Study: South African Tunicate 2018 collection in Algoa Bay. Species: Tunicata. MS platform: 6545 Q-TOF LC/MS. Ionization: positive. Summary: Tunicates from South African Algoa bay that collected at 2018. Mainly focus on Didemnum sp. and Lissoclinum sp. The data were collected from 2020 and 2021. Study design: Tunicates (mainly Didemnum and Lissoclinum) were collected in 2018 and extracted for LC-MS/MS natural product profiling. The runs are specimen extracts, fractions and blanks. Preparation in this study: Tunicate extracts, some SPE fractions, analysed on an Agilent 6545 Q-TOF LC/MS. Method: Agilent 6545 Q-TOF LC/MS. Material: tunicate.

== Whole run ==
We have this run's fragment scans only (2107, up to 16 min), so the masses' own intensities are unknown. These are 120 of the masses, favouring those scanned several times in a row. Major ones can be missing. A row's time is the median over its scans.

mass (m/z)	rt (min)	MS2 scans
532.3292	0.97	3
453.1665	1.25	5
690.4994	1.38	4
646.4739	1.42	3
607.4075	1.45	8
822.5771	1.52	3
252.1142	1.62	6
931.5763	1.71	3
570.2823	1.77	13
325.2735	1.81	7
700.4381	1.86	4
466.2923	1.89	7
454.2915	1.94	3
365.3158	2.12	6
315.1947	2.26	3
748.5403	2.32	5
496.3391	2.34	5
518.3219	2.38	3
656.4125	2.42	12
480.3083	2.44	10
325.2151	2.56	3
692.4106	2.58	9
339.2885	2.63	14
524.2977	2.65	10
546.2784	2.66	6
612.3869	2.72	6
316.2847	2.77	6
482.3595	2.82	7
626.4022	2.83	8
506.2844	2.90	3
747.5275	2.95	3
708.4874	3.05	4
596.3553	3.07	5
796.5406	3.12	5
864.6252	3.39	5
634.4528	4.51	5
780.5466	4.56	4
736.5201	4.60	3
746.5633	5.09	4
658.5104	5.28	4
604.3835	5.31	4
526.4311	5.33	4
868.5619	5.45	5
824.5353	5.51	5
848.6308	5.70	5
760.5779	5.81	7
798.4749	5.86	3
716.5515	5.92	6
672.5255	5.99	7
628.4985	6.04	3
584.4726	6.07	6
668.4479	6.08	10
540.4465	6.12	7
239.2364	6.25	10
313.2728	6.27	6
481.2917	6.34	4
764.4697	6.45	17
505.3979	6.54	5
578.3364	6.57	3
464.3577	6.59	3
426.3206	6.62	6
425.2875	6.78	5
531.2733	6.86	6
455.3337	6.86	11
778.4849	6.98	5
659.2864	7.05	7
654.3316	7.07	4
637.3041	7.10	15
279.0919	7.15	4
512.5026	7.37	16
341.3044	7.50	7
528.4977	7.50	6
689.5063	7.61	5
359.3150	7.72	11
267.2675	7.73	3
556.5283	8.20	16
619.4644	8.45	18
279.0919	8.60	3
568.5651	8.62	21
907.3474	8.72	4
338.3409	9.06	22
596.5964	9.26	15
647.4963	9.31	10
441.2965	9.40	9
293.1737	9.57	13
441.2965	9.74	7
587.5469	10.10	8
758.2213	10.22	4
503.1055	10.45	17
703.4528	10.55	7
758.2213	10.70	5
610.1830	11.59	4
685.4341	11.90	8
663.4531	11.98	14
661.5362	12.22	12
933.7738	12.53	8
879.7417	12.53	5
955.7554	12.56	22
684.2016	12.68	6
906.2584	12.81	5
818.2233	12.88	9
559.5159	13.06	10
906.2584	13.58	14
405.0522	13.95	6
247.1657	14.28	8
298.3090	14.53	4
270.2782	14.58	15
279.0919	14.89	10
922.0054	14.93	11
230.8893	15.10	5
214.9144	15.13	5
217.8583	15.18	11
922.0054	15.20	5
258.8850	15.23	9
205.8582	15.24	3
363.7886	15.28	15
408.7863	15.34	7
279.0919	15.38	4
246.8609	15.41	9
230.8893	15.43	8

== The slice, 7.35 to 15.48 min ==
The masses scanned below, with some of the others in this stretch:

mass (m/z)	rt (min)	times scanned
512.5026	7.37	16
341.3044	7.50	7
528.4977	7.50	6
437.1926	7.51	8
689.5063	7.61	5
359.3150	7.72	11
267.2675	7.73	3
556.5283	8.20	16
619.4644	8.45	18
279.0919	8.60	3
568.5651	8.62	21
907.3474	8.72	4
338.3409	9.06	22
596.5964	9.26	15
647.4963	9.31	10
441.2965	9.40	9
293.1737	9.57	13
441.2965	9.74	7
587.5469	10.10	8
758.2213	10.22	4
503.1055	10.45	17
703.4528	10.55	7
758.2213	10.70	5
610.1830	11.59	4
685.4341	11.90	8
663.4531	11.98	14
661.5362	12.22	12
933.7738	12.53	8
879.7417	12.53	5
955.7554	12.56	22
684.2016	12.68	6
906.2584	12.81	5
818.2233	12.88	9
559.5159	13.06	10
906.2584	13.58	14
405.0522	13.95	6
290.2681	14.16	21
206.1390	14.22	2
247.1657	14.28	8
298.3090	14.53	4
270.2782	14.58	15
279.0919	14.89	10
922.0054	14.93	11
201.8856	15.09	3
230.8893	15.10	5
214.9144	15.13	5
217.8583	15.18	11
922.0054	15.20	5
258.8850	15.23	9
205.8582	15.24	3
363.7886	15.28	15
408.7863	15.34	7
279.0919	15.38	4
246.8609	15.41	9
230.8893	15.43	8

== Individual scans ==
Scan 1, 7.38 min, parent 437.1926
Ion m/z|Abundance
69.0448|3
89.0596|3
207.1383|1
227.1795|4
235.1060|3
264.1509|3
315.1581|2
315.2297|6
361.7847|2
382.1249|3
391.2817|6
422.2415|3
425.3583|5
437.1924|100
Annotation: Tentative composition C24H30NaO6+. This scan alone may not settle the call.

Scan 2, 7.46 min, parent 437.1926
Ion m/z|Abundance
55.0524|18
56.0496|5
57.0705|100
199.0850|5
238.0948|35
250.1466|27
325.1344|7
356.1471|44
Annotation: Tentative composition C24H30NaO6+. This scan alone may not settle the call.

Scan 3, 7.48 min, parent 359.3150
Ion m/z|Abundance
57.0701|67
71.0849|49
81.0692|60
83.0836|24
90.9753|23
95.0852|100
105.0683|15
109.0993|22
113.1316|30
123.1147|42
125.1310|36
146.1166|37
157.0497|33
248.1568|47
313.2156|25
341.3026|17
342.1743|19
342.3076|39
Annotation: C21H43O4+; most likely C21H42O4 as [M+H]+. No structure assigned.

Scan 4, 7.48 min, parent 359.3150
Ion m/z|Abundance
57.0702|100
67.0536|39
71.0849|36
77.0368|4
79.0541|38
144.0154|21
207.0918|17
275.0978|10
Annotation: A weak lead: MG 18:0, C21H42O4, [M+H]+.
Assigned peaks: 79.0541 C6H7+; 71.0849 C5H11+; 67.0536 C5H7+; 57.0702 C4H9+

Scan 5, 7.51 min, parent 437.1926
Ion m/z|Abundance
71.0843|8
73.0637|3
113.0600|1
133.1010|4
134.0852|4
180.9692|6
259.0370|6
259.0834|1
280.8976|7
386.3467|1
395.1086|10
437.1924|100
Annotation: Tentative composition C24H30NaO6+. This scan alone may not settle the call.

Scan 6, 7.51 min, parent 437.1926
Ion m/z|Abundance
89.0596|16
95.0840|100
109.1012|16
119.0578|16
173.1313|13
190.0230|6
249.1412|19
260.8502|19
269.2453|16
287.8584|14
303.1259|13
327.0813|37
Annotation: Tentative composition C24H30NaO6+. This scan alone may not settle the call.

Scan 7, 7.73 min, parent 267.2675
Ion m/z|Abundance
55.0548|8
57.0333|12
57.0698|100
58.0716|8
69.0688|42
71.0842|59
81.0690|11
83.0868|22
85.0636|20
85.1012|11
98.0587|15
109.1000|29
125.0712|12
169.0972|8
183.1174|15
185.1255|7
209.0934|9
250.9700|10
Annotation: Composition C18H35O+; not identified further.

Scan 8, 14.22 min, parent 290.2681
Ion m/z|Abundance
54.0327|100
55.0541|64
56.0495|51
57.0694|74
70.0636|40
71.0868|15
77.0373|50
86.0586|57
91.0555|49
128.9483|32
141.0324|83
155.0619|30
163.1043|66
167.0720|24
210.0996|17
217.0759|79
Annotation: Composition C16H36NO3+; not identified further. This scan alone may not settle the call.

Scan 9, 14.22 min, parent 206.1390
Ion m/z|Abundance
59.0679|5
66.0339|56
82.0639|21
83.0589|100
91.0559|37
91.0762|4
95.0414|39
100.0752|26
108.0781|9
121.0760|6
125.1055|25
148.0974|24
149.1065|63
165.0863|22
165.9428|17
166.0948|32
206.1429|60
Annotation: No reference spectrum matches. No confident formula. By mass alone: 149.1065 C9H13N2+, 148.0974 C6H14NO3+, 121.0760 C7H9N2+.

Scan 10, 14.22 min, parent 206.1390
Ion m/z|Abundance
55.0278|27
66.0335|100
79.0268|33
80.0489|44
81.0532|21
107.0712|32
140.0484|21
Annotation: Tentative composition C9H20NO4+.
Assigned peaks: 80.0489 C5H6N+; 66.0335 C4H4N+

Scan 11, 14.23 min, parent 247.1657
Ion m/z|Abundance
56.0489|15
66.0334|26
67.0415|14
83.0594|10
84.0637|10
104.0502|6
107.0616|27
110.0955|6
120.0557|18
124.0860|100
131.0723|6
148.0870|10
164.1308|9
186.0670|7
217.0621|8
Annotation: Tentative composition C12H19N6+. This scan alone may not settle the call.
Assigned peaks: 148.0870 C8H10N3+; 124.0860 C6H10N3+; 120.0557 C6H6N3+; 110.0955 C7H12N+; 104.0502 C7H6N+; 83.0594 C4H7N2+; 66.0334 C4H4N+; 56.0489 C3H6N+

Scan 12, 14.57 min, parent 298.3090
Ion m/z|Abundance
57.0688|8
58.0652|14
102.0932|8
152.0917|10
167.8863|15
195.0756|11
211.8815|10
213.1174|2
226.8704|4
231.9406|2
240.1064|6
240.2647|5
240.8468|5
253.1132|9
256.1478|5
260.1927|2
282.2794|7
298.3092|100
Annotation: Composition C19H40NO+; not identified further. This scan alone may not settle the call.

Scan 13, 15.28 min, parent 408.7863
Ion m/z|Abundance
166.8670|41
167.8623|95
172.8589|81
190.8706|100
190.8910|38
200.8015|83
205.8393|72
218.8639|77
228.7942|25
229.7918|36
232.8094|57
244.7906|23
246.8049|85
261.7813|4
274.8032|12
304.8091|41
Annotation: Reads as inorganic or metal-containing ion.

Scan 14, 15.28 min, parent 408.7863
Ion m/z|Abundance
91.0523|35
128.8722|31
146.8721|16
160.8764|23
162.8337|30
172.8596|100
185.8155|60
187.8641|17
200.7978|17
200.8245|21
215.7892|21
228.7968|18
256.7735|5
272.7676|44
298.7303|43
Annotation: Reads as inorganic or metal-containing ion.

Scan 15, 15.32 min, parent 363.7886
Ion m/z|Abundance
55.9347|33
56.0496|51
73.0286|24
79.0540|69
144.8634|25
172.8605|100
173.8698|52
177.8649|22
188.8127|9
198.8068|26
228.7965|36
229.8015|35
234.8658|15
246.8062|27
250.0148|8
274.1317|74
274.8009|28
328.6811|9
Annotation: Reads as inorganic or metal-containing ion.

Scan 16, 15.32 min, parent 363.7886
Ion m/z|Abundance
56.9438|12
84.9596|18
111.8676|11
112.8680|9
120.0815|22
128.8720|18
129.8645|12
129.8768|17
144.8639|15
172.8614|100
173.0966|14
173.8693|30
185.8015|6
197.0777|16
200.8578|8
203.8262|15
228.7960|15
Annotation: Reads as inorganic or metal-containing ion.

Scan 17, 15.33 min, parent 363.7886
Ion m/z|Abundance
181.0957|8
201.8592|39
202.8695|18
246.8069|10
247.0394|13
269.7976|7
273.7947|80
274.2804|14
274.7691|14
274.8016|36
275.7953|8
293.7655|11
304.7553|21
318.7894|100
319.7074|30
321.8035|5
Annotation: Reads as inorganic or metal-containing ion.

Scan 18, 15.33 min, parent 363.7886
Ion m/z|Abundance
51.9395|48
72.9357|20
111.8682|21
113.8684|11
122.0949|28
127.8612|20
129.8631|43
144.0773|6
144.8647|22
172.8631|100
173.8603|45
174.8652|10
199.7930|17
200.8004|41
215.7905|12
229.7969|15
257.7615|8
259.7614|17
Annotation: Reads as inorganic or metal-containing ion.

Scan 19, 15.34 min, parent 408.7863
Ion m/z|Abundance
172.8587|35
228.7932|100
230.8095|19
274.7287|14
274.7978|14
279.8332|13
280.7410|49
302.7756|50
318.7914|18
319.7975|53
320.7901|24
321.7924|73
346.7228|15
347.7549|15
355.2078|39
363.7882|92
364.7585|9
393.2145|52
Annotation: Reads as inorganic or metal-containing ion.

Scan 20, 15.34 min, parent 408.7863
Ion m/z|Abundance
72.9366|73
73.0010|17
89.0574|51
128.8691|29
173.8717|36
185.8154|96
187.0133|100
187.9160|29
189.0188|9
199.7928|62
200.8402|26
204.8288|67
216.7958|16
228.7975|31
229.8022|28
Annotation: Reads as inorganic or metal-containing ion.

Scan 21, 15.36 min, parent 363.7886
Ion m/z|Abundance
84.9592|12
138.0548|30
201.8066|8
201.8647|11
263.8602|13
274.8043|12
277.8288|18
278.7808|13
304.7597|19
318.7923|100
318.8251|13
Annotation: Reads as inorganic or metal-containing ion.

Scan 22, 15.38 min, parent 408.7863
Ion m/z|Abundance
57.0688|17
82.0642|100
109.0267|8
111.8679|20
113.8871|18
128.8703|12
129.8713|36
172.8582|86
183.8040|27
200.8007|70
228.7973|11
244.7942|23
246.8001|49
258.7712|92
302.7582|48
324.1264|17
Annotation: Reads as inorganic or metal-containing ion.

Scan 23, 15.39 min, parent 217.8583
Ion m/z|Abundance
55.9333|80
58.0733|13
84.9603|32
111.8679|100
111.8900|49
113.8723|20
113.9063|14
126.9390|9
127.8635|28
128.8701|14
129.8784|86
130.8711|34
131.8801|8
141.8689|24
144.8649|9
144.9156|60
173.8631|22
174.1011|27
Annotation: Reads as inorganic or metal-containing ion.

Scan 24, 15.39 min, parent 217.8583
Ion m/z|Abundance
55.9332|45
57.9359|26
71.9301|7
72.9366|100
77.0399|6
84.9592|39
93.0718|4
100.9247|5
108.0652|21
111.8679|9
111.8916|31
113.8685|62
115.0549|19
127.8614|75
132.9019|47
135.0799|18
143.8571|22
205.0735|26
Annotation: Reads as inorganic or metal-containing ion.

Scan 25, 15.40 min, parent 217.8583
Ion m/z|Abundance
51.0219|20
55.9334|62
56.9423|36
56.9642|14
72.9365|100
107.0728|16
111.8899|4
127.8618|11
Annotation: Reads as inorganic or metal-containing ion.

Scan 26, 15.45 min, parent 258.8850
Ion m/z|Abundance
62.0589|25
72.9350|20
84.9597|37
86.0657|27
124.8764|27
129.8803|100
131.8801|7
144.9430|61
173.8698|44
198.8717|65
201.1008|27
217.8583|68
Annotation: Reads as inorganic or metal-containing ion.

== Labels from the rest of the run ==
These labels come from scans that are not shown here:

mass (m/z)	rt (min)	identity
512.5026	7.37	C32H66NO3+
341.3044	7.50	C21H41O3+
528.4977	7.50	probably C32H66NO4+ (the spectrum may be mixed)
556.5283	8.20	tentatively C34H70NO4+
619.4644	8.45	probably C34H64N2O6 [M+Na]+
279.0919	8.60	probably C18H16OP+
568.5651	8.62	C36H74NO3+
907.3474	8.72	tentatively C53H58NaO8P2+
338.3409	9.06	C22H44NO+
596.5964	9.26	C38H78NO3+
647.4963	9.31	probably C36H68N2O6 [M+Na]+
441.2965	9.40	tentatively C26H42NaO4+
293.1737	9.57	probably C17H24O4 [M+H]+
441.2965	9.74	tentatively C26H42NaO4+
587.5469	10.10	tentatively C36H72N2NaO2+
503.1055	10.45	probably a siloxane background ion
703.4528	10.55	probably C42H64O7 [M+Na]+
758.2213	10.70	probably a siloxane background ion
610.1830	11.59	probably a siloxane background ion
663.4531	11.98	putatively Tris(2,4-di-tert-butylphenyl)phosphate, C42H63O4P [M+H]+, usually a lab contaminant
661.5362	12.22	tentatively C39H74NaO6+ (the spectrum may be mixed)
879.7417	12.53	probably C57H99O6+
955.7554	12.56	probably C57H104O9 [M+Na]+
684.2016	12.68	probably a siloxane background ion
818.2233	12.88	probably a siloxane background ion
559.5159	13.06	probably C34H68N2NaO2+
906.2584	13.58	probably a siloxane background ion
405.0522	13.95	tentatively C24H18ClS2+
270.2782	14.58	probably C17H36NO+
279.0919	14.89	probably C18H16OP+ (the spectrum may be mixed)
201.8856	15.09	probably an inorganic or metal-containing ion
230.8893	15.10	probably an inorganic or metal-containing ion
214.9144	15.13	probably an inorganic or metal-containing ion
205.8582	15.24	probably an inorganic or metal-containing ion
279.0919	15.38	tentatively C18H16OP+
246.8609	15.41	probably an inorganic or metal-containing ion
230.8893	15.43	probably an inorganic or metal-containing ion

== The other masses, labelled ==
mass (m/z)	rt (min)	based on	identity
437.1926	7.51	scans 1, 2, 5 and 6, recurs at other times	tentatively C24H30NaO6+ (perhaps background, or a peak's tail)
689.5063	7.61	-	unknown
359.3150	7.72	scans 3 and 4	tentatively MG 18:0, C21H42O4 [M+H]+
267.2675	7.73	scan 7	probably C18H35O+
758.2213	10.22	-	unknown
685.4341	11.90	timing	probably [M+Na]+ of the molecule that gives 663.4531 (putatively Tris(2,4-di-tert-butylphenyl)phosphate), usually a lab contaminant
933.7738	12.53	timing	probably [M+H]+ of the molecule that gives 955.7554 (C57H104O9)
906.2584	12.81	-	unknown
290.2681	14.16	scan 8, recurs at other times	probably C16H36NO3+ (perhaps background, or a peak's tail)
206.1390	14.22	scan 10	tentatively C9H20NO4+
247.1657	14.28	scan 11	tentatively C12H19N6+
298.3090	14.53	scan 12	probably C19H40NO+
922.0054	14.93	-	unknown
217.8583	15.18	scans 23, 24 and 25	probably an inorganic or metal-containing ion
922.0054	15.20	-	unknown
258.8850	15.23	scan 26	probably an inorganic or metal-containing ion
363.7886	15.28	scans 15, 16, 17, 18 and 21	probably an inorganic or metal-containing ion
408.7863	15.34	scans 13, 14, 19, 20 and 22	probably an inorganic or metal-containing ion

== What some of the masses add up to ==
- At 11.98 min, 2 masses probably come from one molecule, putatively Tris(2,4-di-tert-butylphenyl)phosphate (C42H63O4P), usually a lab contaminant: 663.4531 [M+H]+ and 685.4341 [M+Na]+.
- At 12.56 min, 2 masses probably come from one molecule, C57H104O9: 955.7554 [M+Na]+ and 933.7738 [M+H]+.